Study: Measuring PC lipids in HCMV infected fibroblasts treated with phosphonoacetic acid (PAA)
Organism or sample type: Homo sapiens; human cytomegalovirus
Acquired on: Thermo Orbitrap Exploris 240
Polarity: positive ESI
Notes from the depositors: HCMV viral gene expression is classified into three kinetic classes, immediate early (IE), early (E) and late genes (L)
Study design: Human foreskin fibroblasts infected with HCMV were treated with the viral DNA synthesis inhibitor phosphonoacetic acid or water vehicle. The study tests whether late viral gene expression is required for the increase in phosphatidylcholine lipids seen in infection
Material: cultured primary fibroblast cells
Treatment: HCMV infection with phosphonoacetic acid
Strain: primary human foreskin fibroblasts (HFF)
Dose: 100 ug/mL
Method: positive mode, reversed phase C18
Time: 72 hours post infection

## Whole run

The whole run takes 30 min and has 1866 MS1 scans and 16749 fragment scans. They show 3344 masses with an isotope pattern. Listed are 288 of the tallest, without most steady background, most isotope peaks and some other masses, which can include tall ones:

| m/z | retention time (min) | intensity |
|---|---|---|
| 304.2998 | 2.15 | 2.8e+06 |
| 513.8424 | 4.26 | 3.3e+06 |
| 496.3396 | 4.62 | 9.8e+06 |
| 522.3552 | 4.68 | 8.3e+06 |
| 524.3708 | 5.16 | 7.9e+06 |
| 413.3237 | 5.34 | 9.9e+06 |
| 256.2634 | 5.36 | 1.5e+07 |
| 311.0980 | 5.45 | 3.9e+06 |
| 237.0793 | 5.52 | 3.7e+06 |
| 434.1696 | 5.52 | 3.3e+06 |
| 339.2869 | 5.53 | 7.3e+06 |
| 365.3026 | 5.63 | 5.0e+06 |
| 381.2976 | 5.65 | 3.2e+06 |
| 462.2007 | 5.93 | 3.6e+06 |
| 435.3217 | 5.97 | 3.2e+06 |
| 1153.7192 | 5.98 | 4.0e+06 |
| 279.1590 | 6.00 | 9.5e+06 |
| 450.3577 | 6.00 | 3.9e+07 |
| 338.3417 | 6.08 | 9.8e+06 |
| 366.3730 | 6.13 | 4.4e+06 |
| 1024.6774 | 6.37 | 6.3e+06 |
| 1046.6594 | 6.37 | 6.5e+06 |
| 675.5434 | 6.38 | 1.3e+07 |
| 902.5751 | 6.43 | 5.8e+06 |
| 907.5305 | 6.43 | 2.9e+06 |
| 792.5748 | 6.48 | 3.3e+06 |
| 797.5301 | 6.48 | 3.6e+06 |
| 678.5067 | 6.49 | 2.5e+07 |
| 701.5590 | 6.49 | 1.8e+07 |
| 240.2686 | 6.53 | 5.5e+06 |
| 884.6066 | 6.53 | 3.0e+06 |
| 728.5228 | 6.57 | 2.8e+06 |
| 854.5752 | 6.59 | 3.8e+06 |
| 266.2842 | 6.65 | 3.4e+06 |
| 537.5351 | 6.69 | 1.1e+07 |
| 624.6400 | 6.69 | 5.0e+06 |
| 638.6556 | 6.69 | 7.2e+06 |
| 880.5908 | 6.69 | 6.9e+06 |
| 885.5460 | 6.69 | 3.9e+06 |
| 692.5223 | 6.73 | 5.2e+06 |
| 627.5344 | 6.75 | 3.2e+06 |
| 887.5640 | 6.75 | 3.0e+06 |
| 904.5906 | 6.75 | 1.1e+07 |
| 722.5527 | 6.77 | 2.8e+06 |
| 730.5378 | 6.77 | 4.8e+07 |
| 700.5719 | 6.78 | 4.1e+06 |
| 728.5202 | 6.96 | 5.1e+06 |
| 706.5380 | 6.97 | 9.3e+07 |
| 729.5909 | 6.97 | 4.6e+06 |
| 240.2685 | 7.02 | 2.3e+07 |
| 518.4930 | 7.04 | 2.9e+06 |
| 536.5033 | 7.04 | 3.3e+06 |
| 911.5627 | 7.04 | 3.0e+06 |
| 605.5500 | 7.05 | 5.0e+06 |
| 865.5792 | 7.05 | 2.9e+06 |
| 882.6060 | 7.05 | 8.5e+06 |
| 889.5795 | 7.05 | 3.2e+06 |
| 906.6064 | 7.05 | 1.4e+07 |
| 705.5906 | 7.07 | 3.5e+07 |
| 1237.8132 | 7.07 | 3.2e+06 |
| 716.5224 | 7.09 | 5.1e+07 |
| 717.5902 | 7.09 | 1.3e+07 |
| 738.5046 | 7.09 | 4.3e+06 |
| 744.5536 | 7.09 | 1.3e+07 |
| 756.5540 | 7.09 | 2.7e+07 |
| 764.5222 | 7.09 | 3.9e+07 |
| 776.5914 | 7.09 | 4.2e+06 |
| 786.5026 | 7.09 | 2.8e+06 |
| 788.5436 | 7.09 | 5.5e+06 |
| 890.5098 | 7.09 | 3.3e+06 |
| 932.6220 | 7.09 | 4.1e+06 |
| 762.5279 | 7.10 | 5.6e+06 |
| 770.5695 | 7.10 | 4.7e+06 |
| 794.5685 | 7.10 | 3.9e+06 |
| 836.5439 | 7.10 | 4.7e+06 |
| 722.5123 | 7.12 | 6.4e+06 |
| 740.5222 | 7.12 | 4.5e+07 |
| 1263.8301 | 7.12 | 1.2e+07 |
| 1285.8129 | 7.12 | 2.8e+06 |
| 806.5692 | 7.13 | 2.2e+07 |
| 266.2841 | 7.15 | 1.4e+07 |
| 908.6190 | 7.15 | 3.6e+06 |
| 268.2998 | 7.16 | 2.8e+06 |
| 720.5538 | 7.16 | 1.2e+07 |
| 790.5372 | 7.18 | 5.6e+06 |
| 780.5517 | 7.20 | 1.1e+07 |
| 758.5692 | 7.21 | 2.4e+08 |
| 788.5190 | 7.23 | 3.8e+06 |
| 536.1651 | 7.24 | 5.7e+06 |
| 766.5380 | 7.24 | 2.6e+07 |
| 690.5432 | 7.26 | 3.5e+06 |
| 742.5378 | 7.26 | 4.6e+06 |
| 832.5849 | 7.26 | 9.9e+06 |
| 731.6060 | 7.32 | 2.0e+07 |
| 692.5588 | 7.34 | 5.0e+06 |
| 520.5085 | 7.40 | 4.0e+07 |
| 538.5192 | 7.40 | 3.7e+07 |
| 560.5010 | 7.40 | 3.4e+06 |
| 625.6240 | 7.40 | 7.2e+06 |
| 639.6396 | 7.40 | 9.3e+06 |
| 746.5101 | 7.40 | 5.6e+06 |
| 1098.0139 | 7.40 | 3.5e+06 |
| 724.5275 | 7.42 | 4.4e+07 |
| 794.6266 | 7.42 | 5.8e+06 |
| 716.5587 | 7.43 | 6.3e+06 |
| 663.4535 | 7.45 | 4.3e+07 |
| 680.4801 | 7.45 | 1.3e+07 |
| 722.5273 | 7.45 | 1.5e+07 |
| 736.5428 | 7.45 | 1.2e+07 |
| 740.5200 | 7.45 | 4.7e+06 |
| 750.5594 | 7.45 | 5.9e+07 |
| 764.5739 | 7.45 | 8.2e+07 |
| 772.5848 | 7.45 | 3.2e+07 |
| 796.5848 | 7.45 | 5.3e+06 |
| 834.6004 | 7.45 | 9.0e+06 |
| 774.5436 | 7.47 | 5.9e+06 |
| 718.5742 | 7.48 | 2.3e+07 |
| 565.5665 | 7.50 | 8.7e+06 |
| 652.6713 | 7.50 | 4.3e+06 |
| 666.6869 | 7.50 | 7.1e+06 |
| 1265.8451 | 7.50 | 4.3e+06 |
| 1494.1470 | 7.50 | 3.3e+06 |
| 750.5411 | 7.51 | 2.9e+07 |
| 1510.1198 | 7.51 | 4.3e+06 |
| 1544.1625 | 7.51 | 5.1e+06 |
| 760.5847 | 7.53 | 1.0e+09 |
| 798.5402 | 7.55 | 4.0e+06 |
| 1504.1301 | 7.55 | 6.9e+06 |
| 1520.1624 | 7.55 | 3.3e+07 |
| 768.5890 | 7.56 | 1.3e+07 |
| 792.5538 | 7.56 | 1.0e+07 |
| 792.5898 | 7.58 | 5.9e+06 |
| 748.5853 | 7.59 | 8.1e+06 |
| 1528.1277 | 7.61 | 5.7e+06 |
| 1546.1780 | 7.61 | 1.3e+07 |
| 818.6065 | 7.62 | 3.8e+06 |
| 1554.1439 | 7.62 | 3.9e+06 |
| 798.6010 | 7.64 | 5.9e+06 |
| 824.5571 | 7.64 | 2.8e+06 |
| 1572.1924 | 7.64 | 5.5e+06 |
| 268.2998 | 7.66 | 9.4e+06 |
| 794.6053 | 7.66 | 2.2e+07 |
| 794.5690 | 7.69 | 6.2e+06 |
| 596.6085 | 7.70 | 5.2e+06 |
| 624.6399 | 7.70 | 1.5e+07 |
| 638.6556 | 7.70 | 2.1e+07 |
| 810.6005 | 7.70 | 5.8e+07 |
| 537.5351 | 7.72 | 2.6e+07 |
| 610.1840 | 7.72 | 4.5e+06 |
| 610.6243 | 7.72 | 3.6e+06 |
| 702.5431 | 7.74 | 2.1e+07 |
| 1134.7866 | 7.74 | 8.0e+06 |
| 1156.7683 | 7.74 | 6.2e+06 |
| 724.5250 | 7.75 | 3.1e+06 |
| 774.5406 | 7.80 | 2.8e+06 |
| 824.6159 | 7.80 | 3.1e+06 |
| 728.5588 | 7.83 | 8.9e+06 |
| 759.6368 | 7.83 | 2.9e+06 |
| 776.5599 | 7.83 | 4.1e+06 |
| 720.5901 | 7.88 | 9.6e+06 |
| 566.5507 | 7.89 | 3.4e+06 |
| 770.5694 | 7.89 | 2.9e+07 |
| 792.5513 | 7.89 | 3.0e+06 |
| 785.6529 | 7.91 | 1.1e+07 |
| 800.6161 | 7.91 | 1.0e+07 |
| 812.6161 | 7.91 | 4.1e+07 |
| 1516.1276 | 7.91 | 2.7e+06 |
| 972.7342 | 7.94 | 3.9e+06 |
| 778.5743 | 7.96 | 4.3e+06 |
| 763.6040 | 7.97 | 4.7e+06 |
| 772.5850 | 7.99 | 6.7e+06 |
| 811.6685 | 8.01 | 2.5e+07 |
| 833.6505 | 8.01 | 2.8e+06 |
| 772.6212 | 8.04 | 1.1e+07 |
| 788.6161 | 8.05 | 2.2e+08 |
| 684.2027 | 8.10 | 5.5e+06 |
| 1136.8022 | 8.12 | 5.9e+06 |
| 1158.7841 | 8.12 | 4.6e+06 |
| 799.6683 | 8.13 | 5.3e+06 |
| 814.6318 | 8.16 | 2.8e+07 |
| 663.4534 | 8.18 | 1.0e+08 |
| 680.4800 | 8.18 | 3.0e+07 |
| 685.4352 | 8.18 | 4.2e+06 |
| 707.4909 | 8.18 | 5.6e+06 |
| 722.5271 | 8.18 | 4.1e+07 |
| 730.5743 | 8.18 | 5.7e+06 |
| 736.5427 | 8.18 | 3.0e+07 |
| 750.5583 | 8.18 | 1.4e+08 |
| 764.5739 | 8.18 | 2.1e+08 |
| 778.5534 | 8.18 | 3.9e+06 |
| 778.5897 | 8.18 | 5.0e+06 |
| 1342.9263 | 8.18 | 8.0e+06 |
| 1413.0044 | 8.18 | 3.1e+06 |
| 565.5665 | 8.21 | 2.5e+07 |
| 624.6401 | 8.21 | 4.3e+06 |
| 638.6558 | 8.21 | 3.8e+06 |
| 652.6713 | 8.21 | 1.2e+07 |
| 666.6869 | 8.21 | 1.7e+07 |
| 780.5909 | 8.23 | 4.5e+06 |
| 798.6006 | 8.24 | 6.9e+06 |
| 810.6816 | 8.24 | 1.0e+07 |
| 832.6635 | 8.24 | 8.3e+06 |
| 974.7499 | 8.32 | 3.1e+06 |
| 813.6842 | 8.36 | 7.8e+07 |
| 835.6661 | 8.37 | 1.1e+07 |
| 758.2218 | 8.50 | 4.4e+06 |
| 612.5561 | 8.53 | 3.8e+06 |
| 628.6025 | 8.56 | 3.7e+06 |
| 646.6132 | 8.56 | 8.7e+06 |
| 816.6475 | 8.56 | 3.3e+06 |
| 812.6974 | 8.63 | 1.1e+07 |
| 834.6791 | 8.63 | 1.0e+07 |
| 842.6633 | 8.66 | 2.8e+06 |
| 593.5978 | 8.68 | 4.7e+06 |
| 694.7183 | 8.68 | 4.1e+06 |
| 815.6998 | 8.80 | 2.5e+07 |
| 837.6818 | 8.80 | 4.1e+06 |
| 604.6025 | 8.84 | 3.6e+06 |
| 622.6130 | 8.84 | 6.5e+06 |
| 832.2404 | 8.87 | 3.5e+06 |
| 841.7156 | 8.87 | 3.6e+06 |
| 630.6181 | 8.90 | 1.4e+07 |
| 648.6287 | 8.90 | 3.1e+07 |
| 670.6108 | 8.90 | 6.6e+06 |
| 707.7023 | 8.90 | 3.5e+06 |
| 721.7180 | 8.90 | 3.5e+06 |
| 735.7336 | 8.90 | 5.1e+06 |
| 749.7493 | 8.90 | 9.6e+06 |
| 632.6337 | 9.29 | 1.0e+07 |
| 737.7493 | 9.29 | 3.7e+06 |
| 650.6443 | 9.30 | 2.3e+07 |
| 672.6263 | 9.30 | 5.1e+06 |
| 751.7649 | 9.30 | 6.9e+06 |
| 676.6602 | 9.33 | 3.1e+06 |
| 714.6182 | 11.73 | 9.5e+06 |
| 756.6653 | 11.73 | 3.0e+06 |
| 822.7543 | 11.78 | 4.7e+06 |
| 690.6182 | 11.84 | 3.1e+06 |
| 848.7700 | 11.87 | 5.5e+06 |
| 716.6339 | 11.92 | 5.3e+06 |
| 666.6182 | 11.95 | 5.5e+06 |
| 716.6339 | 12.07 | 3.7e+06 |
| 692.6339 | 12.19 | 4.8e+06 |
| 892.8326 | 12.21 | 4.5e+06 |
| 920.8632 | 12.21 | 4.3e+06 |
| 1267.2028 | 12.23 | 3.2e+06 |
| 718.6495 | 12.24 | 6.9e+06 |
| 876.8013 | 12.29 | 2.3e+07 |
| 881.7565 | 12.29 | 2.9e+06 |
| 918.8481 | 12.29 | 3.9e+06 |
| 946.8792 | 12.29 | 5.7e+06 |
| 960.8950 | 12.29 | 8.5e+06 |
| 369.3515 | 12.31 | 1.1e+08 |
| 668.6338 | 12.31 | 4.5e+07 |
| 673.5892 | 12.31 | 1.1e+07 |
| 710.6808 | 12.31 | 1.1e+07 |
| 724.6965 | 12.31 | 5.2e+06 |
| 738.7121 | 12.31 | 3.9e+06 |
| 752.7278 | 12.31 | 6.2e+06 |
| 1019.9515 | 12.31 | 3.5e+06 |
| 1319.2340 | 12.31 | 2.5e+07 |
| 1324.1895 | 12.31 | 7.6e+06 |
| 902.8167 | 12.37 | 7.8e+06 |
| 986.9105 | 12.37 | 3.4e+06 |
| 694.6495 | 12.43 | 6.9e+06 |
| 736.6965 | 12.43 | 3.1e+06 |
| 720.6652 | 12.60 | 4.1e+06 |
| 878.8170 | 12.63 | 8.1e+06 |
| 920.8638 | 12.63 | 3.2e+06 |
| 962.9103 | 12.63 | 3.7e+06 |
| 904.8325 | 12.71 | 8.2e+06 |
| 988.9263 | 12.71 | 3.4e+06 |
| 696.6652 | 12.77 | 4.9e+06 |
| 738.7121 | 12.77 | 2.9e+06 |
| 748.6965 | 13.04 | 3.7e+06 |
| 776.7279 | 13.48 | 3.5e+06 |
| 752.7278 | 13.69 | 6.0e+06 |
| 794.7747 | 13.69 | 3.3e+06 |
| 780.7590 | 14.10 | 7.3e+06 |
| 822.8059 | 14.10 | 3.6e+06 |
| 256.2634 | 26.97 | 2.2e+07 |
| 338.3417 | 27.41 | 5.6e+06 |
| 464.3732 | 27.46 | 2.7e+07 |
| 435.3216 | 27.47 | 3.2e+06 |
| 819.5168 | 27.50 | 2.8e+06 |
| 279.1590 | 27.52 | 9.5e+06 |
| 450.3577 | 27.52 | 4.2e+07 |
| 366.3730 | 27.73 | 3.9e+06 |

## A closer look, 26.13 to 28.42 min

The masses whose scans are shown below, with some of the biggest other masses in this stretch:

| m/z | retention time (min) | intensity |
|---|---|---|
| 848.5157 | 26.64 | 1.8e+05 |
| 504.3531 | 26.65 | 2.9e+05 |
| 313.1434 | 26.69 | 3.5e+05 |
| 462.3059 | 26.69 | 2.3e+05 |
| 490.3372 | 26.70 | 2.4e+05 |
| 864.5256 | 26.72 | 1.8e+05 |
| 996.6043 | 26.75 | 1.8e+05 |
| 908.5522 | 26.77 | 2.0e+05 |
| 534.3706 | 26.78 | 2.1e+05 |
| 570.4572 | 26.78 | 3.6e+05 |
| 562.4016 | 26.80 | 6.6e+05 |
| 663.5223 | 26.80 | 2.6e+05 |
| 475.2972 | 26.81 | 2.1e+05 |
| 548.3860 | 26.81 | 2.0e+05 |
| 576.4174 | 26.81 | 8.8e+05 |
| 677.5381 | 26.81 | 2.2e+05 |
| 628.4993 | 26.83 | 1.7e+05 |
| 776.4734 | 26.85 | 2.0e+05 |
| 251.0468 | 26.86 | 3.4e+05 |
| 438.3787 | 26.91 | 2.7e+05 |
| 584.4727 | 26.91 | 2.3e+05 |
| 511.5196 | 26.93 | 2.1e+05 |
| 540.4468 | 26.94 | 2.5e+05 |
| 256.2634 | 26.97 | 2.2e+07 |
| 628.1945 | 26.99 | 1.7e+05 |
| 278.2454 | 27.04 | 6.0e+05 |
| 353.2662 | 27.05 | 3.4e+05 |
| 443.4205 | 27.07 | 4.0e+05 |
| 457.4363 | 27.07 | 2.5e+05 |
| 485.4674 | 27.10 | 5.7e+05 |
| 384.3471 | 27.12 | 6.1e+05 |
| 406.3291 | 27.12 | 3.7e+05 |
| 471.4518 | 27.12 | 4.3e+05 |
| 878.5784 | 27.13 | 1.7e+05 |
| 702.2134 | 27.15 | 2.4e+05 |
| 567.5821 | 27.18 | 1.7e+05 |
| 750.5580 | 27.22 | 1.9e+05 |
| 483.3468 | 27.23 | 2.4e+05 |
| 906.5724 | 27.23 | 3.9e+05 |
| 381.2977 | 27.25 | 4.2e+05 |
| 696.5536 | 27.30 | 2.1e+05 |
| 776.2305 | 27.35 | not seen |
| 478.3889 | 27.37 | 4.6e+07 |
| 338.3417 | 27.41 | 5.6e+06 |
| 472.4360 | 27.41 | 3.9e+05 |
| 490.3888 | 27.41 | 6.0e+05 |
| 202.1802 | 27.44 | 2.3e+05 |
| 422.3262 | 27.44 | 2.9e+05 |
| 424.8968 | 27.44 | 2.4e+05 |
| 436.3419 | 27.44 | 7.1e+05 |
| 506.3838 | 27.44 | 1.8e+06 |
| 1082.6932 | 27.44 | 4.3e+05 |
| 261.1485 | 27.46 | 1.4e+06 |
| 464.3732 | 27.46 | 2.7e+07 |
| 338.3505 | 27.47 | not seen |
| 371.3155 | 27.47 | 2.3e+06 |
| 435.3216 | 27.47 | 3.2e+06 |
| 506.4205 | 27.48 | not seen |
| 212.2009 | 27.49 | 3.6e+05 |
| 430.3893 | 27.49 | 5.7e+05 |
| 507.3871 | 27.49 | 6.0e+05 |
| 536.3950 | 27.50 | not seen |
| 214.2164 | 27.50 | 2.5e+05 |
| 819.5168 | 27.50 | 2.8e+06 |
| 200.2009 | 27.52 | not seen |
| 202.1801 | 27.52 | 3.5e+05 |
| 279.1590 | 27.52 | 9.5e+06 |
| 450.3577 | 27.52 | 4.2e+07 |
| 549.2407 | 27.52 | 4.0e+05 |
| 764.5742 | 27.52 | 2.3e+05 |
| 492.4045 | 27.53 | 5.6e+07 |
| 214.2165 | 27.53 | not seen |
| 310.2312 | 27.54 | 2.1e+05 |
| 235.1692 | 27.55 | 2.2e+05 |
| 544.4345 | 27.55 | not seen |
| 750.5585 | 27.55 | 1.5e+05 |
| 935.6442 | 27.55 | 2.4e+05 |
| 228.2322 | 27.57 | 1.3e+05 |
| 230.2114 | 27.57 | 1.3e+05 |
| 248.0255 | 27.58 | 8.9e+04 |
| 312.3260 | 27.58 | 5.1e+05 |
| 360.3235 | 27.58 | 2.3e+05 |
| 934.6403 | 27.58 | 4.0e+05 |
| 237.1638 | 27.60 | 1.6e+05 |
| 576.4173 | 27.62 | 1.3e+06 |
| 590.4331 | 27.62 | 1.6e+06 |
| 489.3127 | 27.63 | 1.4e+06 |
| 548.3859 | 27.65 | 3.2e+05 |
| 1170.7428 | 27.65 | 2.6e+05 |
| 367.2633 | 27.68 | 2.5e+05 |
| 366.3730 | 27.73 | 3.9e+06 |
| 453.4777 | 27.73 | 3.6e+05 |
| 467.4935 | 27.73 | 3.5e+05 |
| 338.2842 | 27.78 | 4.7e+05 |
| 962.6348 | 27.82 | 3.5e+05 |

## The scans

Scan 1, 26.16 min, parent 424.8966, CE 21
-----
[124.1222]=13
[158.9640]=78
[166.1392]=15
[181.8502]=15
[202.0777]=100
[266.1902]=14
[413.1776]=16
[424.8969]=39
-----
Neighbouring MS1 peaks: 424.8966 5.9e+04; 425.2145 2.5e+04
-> Likely inorganic or metal-containing ion. A better scan would help confirm this.

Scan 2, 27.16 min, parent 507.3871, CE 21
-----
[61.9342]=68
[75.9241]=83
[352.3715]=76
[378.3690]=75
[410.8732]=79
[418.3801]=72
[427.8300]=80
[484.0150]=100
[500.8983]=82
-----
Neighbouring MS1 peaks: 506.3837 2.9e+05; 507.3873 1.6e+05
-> Tentative composition C30H52NO5+. What was isolated is the M+1 isotope of that ion.

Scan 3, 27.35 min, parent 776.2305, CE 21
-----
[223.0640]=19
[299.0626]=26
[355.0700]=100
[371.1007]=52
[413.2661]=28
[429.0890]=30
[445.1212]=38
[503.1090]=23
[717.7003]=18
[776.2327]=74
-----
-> Likely siloxane background ion. A better scan would help confirm this.

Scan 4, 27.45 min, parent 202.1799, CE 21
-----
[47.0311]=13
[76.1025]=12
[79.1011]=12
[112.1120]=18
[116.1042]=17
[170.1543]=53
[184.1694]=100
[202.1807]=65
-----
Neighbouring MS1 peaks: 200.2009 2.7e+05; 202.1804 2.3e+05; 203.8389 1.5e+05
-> Likely formula C11H23NO2 ([M+H]+, ion C11H24NO2+).
Annotated peaks: 112.1120 = C7H14N+; 170.1543 = C10H20NO+; 184.1694 = C11H22NO+; 202.1807 = C11H24NO2+ (precursor)
Ranked candidates for C11H23NO2 [M+H]+: 0.11 11-aminoundecanoicacid, NCCCCCCCCCCC(=O)O; 0.89 none of these

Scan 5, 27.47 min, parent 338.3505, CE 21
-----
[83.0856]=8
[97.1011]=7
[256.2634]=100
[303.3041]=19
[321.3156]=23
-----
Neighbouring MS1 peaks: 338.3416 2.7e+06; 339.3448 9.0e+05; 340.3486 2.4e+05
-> No formula scored well. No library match.

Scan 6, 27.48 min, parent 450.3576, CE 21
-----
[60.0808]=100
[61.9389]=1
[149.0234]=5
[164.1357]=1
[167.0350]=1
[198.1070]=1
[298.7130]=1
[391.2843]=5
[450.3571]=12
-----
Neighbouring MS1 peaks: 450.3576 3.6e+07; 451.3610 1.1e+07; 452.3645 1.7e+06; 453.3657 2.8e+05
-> The ion is C27H48NO4+.
Annotated peaks: 60.0808 = C3H10N+; 149.0234 = C8H5O3+; 391.2843 = C24H39O4+; 450.3571 = C27H48NO4+ (precursor)

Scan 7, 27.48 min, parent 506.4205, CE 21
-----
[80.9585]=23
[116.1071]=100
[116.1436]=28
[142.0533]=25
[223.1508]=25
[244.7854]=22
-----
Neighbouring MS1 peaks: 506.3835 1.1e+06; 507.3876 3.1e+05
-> Tentative composition C31H56NO4+.
Annotated peaks: 116.1071 = C6H14NO+; 116.1436 = C7H18N+

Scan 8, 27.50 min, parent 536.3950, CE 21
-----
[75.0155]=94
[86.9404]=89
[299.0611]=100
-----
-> Tentative composition C31H54NO6+. This ion alone may not settle the call. Some main peaks are unassigned, so the spectrum may be mixed.

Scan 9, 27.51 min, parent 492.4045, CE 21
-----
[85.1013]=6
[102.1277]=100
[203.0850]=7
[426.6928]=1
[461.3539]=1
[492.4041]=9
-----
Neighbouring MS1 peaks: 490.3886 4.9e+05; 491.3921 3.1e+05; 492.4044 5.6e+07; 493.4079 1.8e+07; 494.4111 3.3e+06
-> Tentative composition C30H54NO4+.
Annotated peaks: 85.1013 = C6H13+; 102.1277 = C6H16N+; 492.4041 = C30H54NO4+ (precursor)

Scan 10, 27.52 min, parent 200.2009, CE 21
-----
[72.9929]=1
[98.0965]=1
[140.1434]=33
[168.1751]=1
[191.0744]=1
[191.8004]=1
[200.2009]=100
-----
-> Likely formula C12H25NO ([M+H]+, ion C12H26NO+).
Annotated peaks: 140.1434 = C9H18N+; 200.2009 = C12H26NO+ (precursor)

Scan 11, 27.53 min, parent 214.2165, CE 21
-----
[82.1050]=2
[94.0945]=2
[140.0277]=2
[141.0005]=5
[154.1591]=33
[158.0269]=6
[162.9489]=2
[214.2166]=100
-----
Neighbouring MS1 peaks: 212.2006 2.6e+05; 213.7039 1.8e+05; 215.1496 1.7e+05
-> Tentative composition C13H28NO+. This spectrum alone may not be enough to confirm it.
Annotated peaks: 154.1591 = C10H20N+; 214.2166 = C13H28NO+ (precursor)

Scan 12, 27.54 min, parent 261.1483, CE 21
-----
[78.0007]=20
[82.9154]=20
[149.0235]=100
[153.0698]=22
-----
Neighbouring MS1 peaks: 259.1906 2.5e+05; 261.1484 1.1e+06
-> Tentative composition C16H21O3+.
Annotated peaks: 149.0235 = C8H5O3+

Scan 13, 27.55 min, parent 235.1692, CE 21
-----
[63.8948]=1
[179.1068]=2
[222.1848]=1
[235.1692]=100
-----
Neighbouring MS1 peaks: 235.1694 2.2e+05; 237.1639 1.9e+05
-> The ion is C15H23O2+.
Annotated peaks: 179.1068 = C11H15O2+; 235.1692 = C15H23O2+ (precursor)

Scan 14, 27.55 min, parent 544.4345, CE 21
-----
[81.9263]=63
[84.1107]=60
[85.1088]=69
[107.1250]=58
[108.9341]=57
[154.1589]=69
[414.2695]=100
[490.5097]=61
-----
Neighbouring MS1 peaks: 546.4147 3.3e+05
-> Tentative composition C34H58NO4+. A better scan would help confirm this.

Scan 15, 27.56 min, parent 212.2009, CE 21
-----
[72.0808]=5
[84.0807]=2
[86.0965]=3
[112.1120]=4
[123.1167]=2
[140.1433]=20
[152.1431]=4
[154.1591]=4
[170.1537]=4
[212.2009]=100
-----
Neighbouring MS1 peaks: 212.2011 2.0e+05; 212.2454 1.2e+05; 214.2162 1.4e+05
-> The ion is C13H26NO+.
Annotated peaks: 72.0808 = C4H10N+; 84.0807 = C5H10N+; 86.0965 = C5H12N+; 112.1120 = C7H14N+; 123.1167 = C9H15+; 140.1433 = C9H18N+; 152.1431 = C10H18N+; 154.1591 = C10H20N+; 170.1537 = C10H20NO+; 212.2009 = C13H26NO+ (precursor)

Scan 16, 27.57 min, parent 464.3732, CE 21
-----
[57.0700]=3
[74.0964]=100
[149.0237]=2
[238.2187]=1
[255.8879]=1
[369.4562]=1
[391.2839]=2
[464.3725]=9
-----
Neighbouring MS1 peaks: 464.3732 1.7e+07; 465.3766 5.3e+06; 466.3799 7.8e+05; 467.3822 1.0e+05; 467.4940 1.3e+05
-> Tentative composition C28H50NO4+.
Annotated peaks: 74.0964 = C4H12N+; 464.3725 = C28H50NO4+ (precursor)

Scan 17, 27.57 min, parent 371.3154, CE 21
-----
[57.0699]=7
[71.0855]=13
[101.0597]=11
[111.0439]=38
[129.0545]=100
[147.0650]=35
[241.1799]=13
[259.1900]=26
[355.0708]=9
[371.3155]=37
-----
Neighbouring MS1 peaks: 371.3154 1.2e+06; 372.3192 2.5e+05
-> C22H42O4, seen as [M+H]+. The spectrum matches Di(2-ethylhexyl) adipate, CCCCC(CC)COC(=O)CCCCC(=O)OCC(CC)CCCC (MSI level 2). Compound class: Lipids and lipid-like molecules / Fatty Acyls.
Annotated peaks: 57.0699 = C4H9+; 71.0855 = C5H11+; 101.0597 = C5H9O2+; 111.0439 = C6H7O2+; 129.0545 = C6H9O3+; 147.0650 = C6H11O4+; 241.1799 = C14H25O3+; 259.1900 = C14H27O4+; 371.3155 = C22H43O4+ (precursor)

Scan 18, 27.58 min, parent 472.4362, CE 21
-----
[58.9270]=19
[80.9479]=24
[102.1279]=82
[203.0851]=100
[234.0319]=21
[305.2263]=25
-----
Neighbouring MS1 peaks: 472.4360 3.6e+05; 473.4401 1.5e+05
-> Candidate ion formulas, none certain: C28H58NO4+, score 0.73. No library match.

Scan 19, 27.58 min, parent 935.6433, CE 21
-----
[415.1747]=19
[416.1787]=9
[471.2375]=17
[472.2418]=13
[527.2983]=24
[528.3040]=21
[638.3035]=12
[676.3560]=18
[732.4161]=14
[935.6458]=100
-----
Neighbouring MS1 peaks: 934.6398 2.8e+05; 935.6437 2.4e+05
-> Tentative composition C56H88NO10+. What was isolated is the M+1 isotope of that ion.

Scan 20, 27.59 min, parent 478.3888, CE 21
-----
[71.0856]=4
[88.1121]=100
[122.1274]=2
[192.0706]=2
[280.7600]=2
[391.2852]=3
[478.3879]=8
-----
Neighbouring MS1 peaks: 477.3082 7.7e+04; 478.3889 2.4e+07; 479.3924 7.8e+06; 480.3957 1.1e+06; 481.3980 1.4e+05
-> Tentative composition C29H52NO4+.
Annotated peaks: 88.1121 = C5H14N+; 478.3879 = C29H52NO4+ (precursor)

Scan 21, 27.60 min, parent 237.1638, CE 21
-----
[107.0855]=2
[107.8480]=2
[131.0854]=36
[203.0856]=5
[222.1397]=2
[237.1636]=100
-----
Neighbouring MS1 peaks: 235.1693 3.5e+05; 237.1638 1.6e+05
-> Tentative composition C18H21+.
Annotated peaks: 107.0855 = C8H11+; 131.0854 = C10H11+; 237.1636 = C18H21+ (precursor)

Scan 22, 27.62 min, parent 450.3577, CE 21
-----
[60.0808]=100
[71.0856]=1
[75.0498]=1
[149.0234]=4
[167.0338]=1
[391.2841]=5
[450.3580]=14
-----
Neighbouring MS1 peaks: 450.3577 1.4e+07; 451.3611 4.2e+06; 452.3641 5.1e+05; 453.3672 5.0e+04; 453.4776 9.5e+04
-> The ion is C27H48NO4+.
Annotated peaks: 60.0808 = C3H10N+; 149.0234 = C8H5O3+; 391.2841 = C24H39O4+; 450.3580 = C27H48NO4+ (precursor)

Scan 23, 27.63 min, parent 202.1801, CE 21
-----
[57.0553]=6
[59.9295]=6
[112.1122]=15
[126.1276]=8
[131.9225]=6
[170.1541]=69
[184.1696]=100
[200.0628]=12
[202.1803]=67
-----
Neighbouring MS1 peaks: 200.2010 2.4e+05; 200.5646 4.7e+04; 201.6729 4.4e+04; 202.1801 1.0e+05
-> Likely formula C11H23NO2 ([M+H]+, ion C11H24NO2+).
Annotated peaks: 112.1122 = C7H14N+; 126.1276 = C8H16N+; 170.1541 = C10H20NO+; 184.1696 = C11H22NO+; 202.1803 = C11H24NO2+ (precursor)
Ranked candidates for C11H23NO2 [M+H]+: 0.11 11-aminoundecanoicacid, NCCCCCCCCCCC(=O)O; 0.89 none of these

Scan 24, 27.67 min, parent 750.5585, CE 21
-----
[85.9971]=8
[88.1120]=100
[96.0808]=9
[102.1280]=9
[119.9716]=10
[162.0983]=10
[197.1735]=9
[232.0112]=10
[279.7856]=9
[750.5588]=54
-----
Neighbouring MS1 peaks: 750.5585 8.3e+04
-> No formula scored well. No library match.

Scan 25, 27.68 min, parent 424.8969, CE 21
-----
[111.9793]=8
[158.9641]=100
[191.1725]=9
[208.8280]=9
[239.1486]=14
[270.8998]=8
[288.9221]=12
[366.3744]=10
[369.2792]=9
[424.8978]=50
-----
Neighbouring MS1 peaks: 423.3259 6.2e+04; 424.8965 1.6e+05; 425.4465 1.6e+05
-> Likely inorganic or metal-containing ion. A better scan would help confirm this. The spectrum may be mixed.

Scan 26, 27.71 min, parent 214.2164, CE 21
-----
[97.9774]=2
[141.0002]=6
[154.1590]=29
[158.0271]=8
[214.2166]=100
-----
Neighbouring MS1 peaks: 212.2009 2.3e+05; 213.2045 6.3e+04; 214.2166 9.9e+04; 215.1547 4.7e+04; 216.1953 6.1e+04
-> Likely formula C13H27NO ([M+H]+, ion C13H28NO+).
Annotated peaks: 154.1590 = C10H20N+; 214.2166 = C13H28NO+ (precursor)

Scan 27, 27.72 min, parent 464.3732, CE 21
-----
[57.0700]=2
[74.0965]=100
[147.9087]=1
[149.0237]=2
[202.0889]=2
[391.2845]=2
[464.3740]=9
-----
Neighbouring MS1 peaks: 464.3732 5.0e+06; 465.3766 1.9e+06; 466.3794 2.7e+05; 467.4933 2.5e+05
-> Tentative composition C28H50NO4+.
Annotated peaks: 74.0965 = C4H12N+; 464.3740 = C28H50NO4+ (precursor)

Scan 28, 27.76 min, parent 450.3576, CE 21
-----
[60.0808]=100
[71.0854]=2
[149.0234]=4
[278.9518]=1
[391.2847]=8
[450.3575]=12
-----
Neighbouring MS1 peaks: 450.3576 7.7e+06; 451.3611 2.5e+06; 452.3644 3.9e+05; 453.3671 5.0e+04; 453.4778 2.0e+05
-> The ion is C27H48NO4+.
Annotated peaks: 60.0808 = C3H10N+; 149.0234 = C8H5O3+; 391.2847 = C24H39O4+; 450.3575 = C27H48NO4+ (precursor)

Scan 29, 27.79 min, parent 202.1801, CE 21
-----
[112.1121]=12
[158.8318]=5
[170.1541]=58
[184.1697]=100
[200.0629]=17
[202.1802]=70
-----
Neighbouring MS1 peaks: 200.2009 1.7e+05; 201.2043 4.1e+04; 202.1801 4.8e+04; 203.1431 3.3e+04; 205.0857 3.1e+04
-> Likely formula C11H23NO2 ([M+H]+, ion C11H24NO2+).
Annotated peaks: 112.1121 = C7H14N+; 170.1541 = C10H20NO+; 184.1697 = C11H22NO+; 202.1802 = C11H24NO2+ (precursor)
Ranked candidates for C11H23NO2 [M+H]+: 0.11 11-aminoundecanoicacid, NCCCCCCCCCCC(=O)O; 0.89 none of these

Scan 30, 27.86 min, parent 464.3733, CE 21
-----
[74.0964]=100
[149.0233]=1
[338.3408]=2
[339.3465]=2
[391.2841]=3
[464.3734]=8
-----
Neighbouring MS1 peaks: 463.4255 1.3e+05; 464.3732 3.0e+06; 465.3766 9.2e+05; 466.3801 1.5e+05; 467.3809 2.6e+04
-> Tentative composition C28H50NO4+.
Annotated peaks: 74.0964 = C4H12N+; 464.3734 = C28H50NO4+ (precursor)

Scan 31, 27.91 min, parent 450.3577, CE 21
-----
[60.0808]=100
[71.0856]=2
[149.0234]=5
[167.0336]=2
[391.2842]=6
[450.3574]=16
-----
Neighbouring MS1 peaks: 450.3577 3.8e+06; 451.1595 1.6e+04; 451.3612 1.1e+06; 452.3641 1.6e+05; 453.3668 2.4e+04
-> The ion is C27H48NO4+.
Annotated peaks: 60.0808 = C3H10N+; 149.0234 = C8H5O3+; 391.2842 = C24H39O4+; 450.3574 = C27H48NO4+ (precursor)

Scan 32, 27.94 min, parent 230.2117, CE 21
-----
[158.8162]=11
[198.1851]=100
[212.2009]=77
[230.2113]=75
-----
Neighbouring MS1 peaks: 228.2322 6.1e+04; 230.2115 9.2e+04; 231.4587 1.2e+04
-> Likely formula C13H27NO2 ([M+H]+, ion C13H28NO2+).
Annotated peaks: 198.1851 = C12H24NO+; 212.2009 = C13H26NO+; 230.2113 = C13H28NO2+ (precursor)

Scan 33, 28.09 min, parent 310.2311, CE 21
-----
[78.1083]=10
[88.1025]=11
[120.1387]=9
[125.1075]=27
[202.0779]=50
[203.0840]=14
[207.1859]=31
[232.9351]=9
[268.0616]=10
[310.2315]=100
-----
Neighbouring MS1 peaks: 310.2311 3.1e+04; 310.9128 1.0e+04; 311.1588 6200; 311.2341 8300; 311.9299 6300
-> Tentative composition C17H32N3S+. A better scan would help confirm this.

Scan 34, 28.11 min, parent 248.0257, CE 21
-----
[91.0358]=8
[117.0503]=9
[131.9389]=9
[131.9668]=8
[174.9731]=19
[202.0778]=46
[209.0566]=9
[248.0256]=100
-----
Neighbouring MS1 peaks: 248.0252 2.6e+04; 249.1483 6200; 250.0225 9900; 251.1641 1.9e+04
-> Tentative composition C8H11ClN3O2S+. A better scan would help confirm this.

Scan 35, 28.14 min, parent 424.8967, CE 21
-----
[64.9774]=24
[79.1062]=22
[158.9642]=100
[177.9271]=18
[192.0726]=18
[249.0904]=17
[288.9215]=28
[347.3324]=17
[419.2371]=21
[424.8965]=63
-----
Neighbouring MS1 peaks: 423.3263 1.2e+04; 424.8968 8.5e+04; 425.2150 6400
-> Likely inorganic or metal-containing ion. A better scan would help confirm this.

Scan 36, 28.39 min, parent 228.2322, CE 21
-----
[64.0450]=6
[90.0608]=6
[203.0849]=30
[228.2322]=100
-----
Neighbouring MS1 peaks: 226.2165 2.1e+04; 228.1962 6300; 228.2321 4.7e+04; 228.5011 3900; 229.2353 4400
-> Tentative composition C14H30NO+. A better scan would help confirm this.

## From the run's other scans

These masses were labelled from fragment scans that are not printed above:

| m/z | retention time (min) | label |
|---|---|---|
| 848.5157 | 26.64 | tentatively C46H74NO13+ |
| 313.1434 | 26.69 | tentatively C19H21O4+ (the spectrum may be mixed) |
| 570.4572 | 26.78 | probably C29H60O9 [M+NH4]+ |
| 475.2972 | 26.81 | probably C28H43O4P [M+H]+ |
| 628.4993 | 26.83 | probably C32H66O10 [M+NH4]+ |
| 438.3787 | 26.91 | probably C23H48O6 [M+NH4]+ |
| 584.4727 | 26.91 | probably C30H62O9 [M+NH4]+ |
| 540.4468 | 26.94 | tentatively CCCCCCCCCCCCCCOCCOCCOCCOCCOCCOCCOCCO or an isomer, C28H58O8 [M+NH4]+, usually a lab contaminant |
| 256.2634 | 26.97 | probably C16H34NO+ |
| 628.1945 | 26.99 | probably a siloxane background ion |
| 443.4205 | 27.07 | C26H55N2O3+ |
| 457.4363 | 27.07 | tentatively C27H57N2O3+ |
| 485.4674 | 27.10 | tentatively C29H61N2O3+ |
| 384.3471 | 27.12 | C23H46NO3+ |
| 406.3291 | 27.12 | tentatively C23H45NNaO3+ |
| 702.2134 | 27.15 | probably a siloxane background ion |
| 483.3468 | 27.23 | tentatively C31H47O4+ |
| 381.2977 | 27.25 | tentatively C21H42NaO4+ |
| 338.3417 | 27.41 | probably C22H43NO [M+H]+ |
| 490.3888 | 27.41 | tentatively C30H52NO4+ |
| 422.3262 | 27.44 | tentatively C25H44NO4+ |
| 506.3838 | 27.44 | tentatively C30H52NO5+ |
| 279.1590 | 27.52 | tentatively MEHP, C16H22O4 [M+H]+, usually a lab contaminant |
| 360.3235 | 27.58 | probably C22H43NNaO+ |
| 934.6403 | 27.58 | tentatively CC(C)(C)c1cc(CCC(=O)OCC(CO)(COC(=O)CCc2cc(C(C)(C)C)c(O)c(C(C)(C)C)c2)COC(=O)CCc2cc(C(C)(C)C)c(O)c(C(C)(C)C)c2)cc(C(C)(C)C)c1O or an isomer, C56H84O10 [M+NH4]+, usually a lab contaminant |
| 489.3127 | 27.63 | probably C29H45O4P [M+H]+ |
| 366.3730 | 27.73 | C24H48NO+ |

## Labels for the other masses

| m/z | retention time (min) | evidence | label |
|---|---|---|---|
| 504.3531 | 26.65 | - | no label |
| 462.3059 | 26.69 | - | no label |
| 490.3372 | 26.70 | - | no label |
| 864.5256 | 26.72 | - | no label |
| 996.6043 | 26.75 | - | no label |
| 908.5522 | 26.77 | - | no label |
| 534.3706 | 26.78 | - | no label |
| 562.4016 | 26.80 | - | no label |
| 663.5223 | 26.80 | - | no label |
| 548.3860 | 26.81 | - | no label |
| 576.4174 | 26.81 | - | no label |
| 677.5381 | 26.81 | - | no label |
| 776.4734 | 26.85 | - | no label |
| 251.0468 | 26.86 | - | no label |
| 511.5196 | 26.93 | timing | probably [2M+H]+ of the molecule that gives 256.2634 (C16H33NO) |
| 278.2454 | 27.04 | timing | probably [M+Na]+ of the molecule that gives 256.2634 (C16H33NO) |
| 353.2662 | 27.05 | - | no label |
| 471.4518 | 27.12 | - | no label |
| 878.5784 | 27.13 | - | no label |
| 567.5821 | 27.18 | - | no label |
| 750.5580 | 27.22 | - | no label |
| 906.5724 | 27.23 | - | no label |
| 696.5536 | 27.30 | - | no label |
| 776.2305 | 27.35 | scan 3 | probably a siloxane background ion (not in the survey scan, so doubtful) |
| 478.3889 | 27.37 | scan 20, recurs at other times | tentatively C29H52NO4+ (perhaps background, or a peak's tail) |
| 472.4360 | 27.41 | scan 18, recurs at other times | no label (perhaps background, or a peak's tail) |
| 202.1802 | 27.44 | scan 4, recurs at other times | probably C11H23NO2 [M+H]+ (perhaps background, or a peak's tail) |
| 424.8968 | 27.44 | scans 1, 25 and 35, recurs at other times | probably an inorganic or metal-containing ion (perhaps background, or a peak's tail) |
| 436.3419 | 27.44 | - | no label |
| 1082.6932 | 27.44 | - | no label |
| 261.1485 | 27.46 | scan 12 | tentatively C16H21O3+ |
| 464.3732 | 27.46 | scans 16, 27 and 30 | tentatively C28H50NO4+ |
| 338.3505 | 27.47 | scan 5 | no label |
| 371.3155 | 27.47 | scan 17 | putatively Di(2-ethylhexyl) adipate, C22H42O4 [M+H]+, usually a lab contaminant |
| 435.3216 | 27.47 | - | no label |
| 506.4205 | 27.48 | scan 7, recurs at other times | tentatively C31H56NO4+ (not in the survey scan, so doubtful) (perhaps background, or a peak's tail) |
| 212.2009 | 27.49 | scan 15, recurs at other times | C13H26NO+ (perhaps background, or a peak's tail) |
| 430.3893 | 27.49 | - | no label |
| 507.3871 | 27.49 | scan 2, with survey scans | probably an isotope peak of 506.3838 |
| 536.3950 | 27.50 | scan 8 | tentatively C31H54NO6+ (the spectrum may be mixed) (not in the survey scan, so doubtful) |
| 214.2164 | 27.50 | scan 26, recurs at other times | probably C13H27NO [M+H]+ (perhaps background, or a peak's tail) |
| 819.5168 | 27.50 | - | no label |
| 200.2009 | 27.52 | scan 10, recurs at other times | probably C12H25NO [M+H]+ (not in the survey scan, so doubtful) (perhaps background, or a peak's tail) |
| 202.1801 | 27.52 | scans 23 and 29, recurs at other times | probably C11H23NO2 [M+H]+ (perhaps background, or a peak's tail) |
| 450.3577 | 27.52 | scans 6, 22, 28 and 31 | C27H48NO4+ |
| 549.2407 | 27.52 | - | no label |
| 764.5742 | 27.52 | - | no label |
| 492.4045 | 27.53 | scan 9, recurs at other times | tentatively C30H54NO4+ (perhaps background, or a peak's tail) |
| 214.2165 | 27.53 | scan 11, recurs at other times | tentatively C13H28NO+ (not in the survey scan, so doubtful) (perhaps background, or a peak's tail) |
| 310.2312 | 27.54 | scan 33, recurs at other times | tentatively C17H32N3S+ (perhaps background, or a peak's tail) |
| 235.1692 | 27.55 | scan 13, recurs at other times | C15H23O2+ (perhaps background, or a peak's tail) |
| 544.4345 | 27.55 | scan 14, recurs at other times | tentatively C34H58NO4+ (not in the survey scan, so doubtful) (perhaps background, or a peak's tail) |
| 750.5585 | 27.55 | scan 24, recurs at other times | no label (perhaps background, or a peak's tail) |
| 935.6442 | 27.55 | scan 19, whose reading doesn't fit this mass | no label |
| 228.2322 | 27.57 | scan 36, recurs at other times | tentatively C14H30NO+ (perhaps background, or a peak's tail) |
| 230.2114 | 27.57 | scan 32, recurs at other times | probably C13H27NO2 [M+H]+ (perhaps background, or a peak's tail) |
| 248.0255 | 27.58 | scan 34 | tentatively C8H11ClN3O2S+ |
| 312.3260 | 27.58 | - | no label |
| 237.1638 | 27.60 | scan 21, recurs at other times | tentatively C18H21+ (perhaps background, or a peak's tail) |
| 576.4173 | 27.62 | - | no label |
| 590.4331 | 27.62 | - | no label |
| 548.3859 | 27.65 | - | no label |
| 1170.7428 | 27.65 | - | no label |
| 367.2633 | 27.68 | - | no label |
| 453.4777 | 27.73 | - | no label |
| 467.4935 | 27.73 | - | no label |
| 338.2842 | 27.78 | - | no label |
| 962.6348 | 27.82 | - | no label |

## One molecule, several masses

- At 26.97 min, 3 masses probably come from one molecule, C16H33NO: 256.2634 [M+H]+, 278.2454 [M+Na]+ and 511.5196 [2M+H]+.